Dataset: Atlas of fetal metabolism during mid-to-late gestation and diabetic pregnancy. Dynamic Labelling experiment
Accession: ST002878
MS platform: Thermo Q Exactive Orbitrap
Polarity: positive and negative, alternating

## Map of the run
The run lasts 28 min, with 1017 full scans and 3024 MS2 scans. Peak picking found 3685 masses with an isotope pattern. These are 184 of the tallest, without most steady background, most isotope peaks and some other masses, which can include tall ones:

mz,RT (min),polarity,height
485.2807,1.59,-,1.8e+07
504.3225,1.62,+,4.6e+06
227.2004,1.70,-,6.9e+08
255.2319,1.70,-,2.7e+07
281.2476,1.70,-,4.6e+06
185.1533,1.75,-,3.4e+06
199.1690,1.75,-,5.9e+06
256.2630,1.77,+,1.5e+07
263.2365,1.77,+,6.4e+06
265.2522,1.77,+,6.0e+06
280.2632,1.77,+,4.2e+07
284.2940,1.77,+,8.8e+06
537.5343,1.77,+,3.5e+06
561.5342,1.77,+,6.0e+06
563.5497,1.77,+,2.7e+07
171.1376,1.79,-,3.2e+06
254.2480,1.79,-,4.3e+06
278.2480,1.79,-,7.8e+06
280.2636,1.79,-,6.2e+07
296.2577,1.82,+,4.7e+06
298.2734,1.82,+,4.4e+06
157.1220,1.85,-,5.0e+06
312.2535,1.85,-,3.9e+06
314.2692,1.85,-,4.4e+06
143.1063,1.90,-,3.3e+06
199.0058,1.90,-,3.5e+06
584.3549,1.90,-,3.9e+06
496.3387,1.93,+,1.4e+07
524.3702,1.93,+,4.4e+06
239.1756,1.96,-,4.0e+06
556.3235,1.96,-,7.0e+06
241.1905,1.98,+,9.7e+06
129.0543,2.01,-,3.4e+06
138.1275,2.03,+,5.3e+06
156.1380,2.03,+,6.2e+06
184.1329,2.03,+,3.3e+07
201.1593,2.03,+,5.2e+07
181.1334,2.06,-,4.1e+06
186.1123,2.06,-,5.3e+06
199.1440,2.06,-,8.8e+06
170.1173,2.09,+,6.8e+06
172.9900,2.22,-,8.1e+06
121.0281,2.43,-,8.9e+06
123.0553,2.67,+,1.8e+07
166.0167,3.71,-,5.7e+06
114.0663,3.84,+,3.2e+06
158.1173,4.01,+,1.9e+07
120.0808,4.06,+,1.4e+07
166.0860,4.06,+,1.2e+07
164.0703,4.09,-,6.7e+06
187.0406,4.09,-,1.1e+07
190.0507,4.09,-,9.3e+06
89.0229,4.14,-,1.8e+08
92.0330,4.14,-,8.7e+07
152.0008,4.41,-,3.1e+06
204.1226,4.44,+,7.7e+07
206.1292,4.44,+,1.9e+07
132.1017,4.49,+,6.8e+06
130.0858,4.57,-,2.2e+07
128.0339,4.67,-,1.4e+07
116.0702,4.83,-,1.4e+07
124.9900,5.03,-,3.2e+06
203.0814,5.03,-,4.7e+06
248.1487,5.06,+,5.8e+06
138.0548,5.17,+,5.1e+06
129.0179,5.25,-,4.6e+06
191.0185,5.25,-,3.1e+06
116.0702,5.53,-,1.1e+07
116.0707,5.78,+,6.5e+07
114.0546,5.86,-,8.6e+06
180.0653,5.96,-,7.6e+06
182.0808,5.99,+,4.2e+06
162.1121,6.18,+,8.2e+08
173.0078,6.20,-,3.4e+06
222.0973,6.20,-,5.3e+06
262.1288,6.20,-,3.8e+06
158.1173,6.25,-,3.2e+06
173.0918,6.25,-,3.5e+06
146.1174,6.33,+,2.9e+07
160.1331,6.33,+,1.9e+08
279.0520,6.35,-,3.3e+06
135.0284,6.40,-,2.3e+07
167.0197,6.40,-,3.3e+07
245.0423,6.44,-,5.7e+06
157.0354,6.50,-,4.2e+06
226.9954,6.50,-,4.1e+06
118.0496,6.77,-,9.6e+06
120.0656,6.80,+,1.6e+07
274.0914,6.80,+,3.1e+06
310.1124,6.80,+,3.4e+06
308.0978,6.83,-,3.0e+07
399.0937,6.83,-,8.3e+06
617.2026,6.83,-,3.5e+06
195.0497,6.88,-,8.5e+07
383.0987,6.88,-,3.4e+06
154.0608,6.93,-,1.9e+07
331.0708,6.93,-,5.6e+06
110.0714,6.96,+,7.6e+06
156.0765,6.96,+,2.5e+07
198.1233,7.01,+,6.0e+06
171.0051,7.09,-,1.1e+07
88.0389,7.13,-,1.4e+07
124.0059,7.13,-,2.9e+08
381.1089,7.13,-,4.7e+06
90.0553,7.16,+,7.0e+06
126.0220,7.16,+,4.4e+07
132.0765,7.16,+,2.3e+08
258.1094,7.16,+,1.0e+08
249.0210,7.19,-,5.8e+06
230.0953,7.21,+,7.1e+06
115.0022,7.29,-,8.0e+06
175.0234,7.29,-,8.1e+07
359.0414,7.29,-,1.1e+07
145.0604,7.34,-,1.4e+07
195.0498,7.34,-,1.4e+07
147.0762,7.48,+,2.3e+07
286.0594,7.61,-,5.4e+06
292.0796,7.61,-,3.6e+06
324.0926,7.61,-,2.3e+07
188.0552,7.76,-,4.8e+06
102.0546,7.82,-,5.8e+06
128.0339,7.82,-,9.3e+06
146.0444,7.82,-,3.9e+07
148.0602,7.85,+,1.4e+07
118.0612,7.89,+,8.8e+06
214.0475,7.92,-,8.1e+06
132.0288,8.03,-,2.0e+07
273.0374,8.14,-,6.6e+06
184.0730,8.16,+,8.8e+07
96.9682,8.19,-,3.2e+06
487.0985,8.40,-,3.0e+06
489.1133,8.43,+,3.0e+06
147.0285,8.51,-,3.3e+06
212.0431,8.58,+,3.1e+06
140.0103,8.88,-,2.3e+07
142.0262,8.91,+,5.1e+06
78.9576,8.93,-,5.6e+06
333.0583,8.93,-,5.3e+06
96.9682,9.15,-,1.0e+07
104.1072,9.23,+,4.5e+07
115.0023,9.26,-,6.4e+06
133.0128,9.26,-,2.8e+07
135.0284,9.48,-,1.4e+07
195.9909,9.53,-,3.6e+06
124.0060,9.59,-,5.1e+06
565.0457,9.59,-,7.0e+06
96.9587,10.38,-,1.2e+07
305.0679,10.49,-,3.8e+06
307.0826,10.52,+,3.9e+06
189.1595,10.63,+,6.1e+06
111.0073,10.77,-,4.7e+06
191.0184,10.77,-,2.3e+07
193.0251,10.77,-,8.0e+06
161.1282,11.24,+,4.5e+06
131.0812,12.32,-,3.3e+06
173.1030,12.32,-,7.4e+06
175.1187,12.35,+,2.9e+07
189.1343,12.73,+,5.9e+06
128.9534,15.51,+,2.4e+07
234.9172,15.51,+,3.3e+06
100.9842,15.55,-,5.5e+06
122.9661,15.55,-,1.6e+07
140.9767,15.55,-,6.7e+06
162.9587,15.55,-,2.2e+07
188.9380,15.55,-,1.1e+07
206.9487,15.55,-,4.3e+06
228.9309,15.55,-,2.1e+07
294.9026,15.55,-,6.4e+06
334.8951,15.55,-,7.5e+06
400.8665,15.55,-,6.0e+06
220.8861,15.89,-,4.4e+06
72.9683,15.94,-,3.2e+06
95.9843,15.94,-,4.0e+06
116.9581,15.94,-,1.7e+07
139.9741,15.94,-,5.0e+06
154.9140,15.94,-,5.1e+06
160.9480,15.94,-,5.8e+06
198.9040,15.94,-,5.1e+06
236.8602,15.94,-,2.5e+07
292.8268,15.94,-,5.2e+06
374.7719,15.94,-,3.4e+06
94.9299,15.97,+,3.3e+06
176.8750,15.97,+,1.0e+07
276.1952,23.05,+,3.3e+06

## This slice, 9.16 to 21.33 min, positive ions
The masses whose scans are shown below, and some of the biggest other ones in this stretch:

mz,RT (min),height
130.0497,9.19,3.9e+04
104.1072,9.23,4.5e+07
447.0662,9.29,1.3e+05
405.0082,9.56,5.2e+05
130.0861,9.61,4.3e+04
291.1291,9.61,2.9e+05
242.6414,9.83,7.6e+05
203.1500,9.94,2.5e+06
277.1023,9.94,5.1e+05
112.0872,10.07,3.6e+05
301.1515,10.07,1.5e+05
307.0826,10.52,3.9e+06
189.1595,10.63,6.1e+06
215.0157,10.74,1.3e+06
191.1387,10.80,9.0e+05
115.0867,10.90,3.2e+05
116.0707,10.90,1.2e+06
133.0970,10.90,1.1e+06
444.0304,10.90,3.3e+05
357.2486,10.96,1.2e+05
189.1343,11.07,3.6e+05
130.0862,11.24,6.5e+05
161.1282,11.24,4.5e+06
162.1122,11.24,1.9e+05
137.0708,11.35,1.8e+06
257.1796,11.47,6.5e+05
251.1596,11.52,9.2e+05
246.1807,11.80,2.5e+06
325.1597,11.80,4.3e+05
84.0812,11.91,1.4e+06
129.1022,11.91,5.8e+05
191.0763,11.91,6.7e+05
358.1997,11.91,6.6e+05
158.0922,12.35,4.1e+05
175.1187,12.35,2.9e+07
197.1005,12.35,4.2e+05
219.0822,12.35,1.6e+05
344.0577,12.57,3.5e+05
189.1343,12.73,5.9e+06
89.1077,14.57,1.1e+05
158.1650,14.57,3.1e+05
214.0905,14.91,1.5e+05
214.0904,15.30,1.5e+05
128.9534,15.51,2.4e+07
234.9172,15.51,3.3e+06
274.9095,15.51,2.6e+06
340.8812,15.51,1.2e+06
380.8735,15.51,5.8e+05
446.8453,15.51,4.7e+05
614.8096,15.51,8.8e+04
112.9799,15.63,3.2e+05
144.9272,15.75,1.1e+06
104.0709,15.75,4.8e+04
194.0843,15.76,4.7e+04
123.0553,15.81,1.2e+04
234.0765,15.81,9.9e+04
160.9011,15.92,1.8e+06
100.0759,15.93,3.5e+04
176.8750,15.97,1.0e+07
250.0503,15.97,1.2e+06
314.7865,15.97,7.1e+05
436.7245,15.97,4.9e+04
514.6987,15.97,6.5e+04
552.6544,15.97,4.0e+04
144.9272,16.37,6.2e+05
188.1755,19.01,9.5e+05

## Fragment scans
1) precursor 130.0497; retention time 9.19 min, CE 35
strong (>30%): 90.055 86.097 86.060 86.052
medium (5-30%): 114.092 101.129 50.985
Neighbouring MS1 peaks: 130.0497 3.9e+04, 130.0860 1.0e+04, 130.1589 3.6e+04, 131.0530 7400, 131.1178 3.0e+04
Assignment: Neutral losses: CO2 to 86.060. Fragments with one fitting formula: 90.055 C3H8NO2+, 86.060 C4H8NO+. The spectrum may be mixed.

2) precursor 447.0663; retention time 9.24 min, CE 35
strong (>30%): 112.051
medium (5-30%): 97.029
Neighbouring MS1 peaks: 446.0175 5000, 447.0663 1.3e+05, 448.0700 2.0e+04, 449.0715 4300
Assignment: Likely Cdp-ethanolamine, NCCOP(=O)(O)OP(=O)(O)OCC1OC(n2ccc(N)nc2=O)C(O)C1O or a close isomer (C11H20N4O11P2, [M+H]+).
Candidates for C11H20N4O11P2 [M+H]+, with the chance of each: Cdp-ethanolamine, NCCOP(=O)(O)OP(=O)(O)OCC1OC(n2ccc(N)nc2=O)C(O)C1O, p=0.24; other, p=0.76
Peak formulas, by exact mass: 112.051 = C4H6N3O+; 97.029 = C5H5O2+

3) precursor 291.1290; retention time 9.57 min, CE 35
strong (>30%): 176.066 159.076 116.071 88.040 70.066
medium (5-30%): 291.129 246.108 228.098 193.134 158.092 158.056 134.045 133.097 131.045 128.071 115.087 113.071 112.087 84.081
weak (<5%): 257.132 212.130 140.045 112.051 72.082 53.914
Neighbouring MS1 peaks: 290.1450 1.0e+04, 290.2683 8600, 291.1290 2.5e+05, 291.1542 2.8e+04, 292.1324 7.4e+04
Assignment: Neutral losses: CH3NO to 246.108. Fragments with one fitting formula: 159.076 C6H11N2O3+, 158.092 C6H12N3O2+, 133.097 C5H13N2O2+, 116.071 C5H10NO2+, 115.087 C5H11N2O+, 113.071 C5H9N2O+, 88.040 C3H6NO2+, 84.081 C5H10N+, 70.066 C4H8N+. Often a marker: 70.066 (proline immonium); isomers are possible.

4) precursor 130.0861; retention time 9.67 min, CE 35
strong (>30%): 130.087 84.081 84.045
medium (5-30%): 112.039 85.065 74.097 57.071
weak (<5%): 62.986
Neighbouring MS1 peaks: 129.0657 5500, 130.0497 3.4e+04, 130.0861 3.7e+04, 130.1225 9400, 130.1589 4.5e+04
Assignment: C6H12NO2+; most likely C6H11NO2 as [M+H]+. No structure assigned. Class: Carboxylic acids and derivatives. The spectrum may be mixed.
Candidates for C6H11NO2 [M+H]+, with the chance of each: Pipecolic acid, O=C(O)C1CCCCN1, p=0.26; cycloleucine, NC1(C(=O)O)CCCC1, p=0.08; N-Methyl-L-proline, CN1CCCC1C(=O)O, p=0.03; other, p=0.63
Peak formulas, by exact mass: 130.087 = precursor; 85.065 = C5H9O+ loss of CH3NO; 84.081 = C5H10N+ loss of CH2O2; 84.045 = C4H6NO+ loss of C2H6O; 74.097 = C4H12N+ loss of C2O2; 57.071 = C4H9+ loss of C2H3NO2

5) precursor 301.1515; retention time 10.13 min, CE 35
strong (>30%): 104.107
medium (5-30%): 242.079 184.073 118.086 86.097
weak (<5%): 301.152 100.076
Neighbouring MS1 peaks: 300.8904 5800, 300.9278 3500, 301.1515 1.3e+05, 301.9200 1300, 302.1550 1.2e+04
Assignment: Tentative formulas, best first: C10H26N2O6P+ 0.27. Fragments with one fitting formula: 118.086 C5H12NO2+, 104.107 C5H14NO+, 86.097 C5H12N+. Often a marker: 104.107 (choline); isomers are possible.

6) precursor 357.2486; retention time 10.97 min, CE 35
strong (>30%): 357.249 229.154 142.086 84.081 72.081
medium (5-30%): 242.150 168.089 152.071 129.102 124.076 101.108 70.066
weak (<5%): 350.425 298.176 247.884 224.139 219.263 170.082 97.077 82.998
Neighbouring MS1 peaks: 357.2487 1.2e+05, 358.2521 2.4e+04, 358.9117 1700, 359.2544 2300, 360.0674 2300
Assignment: Ion formula probably C17H33N4O4+. This spectrum alone may not be enough to confirm it.
Peak formulas, by exact mass: 357.249 = precursor; 298.176 = C14H24N3O4+ loss of C3H9N; 242.150 = C11H20N3O3+; 229.154 = C11H21N2O3+; 224.139 = C11H18N3O2+; 170.082 = C8H12NO3+; 168.089 = C8H12N2O2+•; 152.071 = C8H10NO2+; 142.086 = C7H12NO2+; 129.102 = C6H13N2O+; 124.076 = C7H10NO+; 101.108 = C5H13N2+; 97.077 = C5H9N2+; 84.081 = C5H10N+; 72.081 = C4H10N+; 70.066 = C4H8N+

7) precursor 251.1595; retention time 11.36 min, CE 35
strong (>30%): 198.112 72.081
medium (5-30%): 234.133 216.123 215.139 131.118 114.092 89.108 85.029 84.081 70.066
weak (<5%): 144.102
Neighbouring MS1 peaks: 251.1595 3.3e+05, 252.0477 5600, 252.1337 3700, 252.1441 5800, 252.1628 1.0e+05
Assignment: Neutral losses: NH3 to 234.133, H2O + NH3 to 216.123, 2 H2O to 215.139. Fragments with one fitting formula: 114.092 C6H12NO+, 89.108 C4H13N2+, 84.081 C5H10N+, 72.081 C4H10N+, 70.066 C4H8N+. Often a marker: 70.066 (proline immonium); isomers are possible.

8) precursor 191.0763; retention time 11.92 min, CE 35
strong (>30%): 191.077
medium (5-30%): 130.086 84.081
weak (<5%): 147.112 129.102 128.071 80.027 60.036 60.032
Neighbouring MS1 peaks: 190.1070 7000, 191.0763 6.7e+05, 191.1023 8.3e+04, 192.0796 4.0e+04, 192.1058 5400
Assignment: No annotation.

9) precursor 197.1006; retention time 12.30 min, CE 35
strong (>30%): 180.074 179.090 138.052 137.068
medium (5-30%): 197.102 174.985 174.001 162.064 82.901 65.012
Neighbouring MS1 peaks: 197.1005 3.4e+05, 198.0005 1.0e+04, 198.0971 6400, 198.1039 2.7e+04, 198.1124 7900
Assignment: Arginine, C6H14N4O2, [M+Na]+, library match (level 2). SMILES OC(=O)C(N)CCCNC(=N)N.
Peak formulas, by exact mass: 197.102 = precursor; 180.074 = C6H11N3NaO2+ loss of NH3; 179.090 = C6H12N4NaO+ loss of H2O; 138.052 = C5H9NNaO2+ loss of CH5N3; 137.068 = C5H10N2NaO+ loss of CH4N2O

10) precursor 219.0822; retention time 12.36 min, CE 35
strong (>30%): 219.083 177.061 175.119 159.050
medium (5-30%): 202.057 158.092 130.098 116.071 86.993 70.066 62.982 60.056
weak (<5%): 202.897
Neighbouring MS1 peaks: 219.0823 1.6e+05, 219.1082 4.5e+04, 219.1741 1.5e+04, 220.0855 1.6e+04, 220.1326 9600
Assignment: Comes out with scan 9, and the two masses fit one molecule, C6H14N4O2, as [M+Na]+ there and [M+2Na-H]+ here. Without that clue: Fragments with one fitting formula: 70.066 C4H8N+. Often a marker: 70.066 (proline immonium); isomers are possible.

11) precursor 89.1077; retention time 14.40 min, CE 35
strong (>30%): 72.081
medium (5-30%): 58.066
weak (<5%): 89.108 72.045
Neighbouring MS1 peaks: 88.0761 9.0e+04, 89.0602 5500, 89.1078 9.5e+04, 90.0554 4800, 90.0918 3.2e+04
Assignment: [M+H]+ of C4H12N2, probably Putrescine, NCCCCN.
Candidates for C4H12N2 [M+H]+, with the chance of each: Putrescine, NCCCCN, p=0.90; other, p=0.10
Peak formulas, by exact mass: 89.108 = precursor; 72.081 = C4H10N+ loss of NH3; 58.066 = C3H8N+ loss of CH5N

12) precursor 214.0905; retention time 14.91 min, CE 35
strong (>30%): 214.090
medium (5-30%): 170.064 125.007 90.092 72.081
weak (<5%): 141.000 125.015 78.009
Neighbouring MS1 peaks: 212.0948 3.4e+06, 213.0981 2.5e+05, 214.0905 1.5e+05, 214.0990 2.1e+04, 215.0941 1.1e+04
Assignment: Ion formula probably C7H18NO4S+. The selected precursor is its M+2 isotope peak.

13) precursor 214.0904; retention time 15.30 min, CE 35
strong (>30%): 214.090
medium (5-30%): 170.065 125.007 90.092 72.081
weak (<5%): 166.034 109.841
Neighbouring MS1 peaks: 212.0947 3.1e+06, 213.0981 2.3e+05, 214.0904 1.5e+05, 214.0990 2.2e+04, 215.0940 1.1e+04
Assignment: Ion formula probably C7H18NO4S+. The selected precursor is its M+2 isotope peak.

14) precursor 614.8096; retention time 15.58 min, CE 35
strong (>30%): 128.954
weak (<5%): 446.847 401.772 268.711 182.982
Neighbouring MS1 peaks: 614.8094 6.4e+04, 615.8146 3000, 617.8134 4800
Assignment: Reads as inorganic or metal-containing ion.

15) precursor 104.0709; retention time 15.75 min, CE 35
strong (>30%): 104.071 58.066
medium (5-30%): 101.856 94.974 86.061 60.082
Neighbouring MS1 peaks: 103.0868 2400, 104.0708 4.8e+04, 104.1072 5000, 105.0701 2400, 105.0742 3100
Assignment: C4H10NO2+; most likely C4H9NO2 as [M+H]+. No structure assigned.
Candidates for C4H9NO2 [M+H]+, with the chance of each: N-Ethylglycine, CCNCC(=O)O, p=0.26; N-Methyl-alanine, CNC(C)C(=O)O, p=0.03; other, p=0.71
Peak formulas, by exact mass: 104.071 = precursor; 86.061 = C4H8NO+ loss of H2O; 60.082 = C3H10N+ loss of CO2; 58.066 = C3H8N+ loss of CH2O2

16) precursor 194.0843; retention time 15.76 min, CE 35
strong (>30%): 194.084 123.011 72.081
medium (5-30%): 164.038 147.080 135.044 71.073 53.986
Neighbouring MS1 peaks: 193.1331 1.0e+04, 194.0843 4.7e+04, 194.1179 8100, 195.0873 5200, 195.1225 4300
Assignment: Ion formula probably C7H16NO3S+.
Peak formulas, by exact mass: 194.084 = precursor; 164.038 = C5H10NO3S+ loss of C2H6; 123.011 = C3H7O3S+ loss of C4H9N; 72.081 = C4H10N+

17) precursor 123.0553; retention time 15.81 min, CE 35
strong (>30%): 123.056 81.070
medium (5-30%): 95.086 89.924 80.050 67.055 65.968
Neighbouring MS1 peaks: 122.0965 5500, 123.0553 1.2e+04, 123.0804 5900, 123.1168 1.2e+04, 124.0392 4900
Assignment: Ion formula C6H7N2O+; adduct and structure open. The spectrum may be mixed.

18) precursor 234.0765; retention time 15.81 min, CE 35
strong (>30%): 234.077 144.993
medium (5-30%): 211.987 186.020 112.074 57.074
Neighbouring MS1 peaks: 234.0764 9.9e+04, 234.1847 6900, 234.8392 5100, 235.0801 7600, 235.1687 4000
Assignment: Ion formula probably C7H17NNaO4S+.
Candidates for C7H17NO4S [M+Na]+, with the chance of each: C[N+](C)(CCO)CCCS(=O)(=O)[O-], p=0.12; other, p=0.88
Peak formulas, by exact mass: 234.077 = precursor; 144.993 = C3H6NaO3S+ loss of C4H11NO; 112.074 = C4H11NNaO+

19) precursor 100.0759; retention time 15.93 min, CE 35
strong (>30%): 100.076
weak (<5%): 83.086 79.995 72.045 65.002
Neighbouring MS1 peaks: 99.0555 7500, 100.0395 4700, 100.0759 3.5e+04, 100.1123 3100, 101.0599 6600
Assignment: Ion formula probably C5H10NO+.

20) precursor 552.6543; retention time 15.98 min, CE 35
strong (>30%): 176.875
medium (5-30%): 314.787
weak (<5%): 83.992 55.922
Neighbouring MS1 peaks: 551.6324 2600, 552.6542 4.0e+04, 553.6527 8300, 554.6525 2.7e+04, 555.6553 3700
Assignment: Reads as inorganic or metal-containing ion.

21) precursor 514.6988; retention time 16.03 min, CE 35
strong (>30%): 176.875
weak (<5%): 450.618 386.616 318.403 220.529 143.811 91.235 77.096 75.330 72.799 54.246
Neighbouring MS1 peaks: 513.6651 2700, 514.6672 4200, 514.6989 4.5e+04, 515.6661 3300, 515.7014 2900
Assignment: Reads as inorganic or metal-containing ion. A better scan would help confirm this.

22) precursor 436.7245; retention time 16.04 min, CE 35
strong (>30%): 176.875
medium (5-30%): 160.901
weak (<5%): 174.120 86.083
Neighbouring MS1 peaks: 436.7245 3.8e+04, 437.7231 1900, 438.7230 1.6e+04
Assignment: Reads as inorganic or metal-containing ion.

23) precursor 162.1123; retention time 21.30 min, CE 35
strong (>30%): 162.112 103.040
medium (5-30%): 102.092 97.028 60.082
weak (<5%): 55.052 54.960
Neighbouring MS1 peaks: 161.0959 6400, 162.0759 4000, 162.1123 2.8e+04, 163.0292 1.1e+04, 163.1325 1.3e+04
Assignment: Ion formula C7H16NO3+; adduct and structure open.
Peak formulas, by exact mass: 162.112 = precursor; 103.040 = C4H7O3+ loss of C3H9N; 102.092 = C5H12NO+ loss of C2H4O2; 60.082 = C3H10N+

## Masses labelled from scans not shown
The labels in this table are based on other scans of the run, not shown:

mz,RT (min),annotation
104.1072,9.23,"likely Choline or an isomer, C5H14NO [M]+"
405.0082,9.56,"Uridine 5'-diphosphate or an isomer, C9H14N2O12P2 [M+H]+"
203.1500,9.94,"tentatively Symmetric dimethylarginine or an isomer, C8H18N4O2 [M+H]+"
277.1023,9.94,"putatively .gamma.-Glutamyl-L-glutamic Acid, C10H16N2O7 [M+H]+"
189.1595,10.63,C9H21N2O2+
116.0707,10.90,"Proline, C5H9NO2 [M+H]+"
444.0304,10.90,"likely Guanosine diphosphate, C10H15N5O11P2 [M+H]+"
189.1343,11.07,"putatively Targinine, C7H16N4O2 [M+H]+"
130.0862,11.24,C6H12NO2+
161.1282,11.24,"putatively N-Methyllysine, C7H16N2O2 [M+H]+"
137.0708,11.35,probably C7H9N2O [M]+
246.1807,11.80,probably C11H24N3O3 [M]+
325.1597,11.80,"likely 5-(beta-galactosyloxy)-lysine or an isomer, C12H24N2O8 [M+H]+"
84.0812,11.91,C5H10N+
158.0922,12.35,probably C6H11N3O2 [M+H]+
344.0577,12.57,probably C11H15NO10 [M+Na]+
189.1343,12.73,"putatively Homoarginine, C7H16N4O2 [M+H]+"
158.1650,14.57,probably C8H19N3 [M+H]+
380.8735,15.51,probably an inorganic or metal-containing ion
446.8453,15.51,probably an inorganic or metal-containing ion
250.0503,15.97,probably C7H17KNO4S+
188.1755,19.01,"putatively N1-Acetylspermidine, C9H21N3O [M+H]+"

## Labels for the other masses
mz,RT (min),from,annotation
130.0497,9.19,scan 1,no label
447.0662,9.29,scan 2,"likely Cdp-ethanolamine or an isomer, C11H20N4O11P2 [M+H]+"
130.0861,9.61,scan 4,probably C6H11NO2 [M+H]+ (the spectrum may be mixed)
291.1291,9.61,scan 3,no label
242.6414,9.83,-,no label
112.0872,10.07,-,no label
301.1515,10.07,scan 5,no label
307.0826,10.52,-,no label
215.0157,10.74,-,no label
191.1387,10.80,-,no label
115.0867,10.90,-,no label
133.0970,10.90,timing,probably [M+NH4]+ of the molecule that gives 116.0707 (Proline)
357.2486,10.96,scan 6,tentatively C17H33N4O4+
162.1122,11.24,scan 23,C7H16NO3+
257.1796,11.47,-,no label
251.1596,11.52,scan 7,no label
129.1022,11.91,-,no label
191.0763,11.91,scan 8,no label
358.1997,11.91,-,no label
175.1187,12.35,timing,probably [M+H]+ of the molecule that gives 197.1005 (putatively Arginine)
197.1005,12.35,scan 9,"putatively Arginine, C6H14N4O2 [M+Na]+"
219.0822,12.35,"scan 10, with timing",probably [M+2Na-H]+ of the molecule that gives 197.1005 (putatively Arginine)
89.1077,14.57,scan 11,"likely Putrescine, C4H12N2 [M+H]+"
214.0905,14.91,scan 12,perhaps an isotope peak of C7H18NO4S+
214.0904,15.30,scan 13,perhaps an isotope peak of C7H18NO4S+
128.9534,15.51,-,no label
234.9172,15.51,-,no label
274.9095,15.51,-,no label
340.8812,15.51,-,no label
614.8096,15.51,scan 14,probably an inorganic or metal-containing ion
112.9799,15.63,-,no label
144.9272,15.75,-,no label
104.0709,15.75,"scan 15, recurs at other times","probably C4H9NO2 [M+H]+ (perhaps background, or a peak's tail)"
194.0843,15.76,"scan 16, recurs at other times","tentatively C7H16NO3S+ (perhaps background, or a peak's tail)"
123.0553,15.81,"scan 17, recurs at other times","probably C6H7N2O+ (the spectrum may be mixed) (perhaps background, or a peak's tail)"
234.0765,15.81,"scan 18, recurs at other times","tentatively C7H17NNaO4S+ (perhaps background, or a peak's tail)"
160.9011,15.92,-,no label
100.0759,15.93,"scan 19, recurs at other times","tentatively C5H10NO+ (perhaps background, or a peak's tail)"
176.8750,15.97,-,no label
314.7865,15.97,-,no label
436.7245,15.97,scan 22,probably an inorganic or metal-containing ion
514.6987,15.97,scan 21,probably an inorganic or metal-containing ion
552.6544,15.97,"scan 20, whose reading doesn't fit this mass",no label
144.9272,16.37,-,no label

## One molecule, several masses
- At 10.90 min, 2 masses probably come from one molecule, Proline (C5H9NO2): 116.0707 [M+H]+ and 133.0970 [M+NH4]+.
- At 12.35 min, 3 masses probably come from one molecule, putatively Arginine (C6H14N4O2): 197.1005 [M+Na]+, 175.1187 [M+H]+ and 219.0822 [M+2Na-H]+.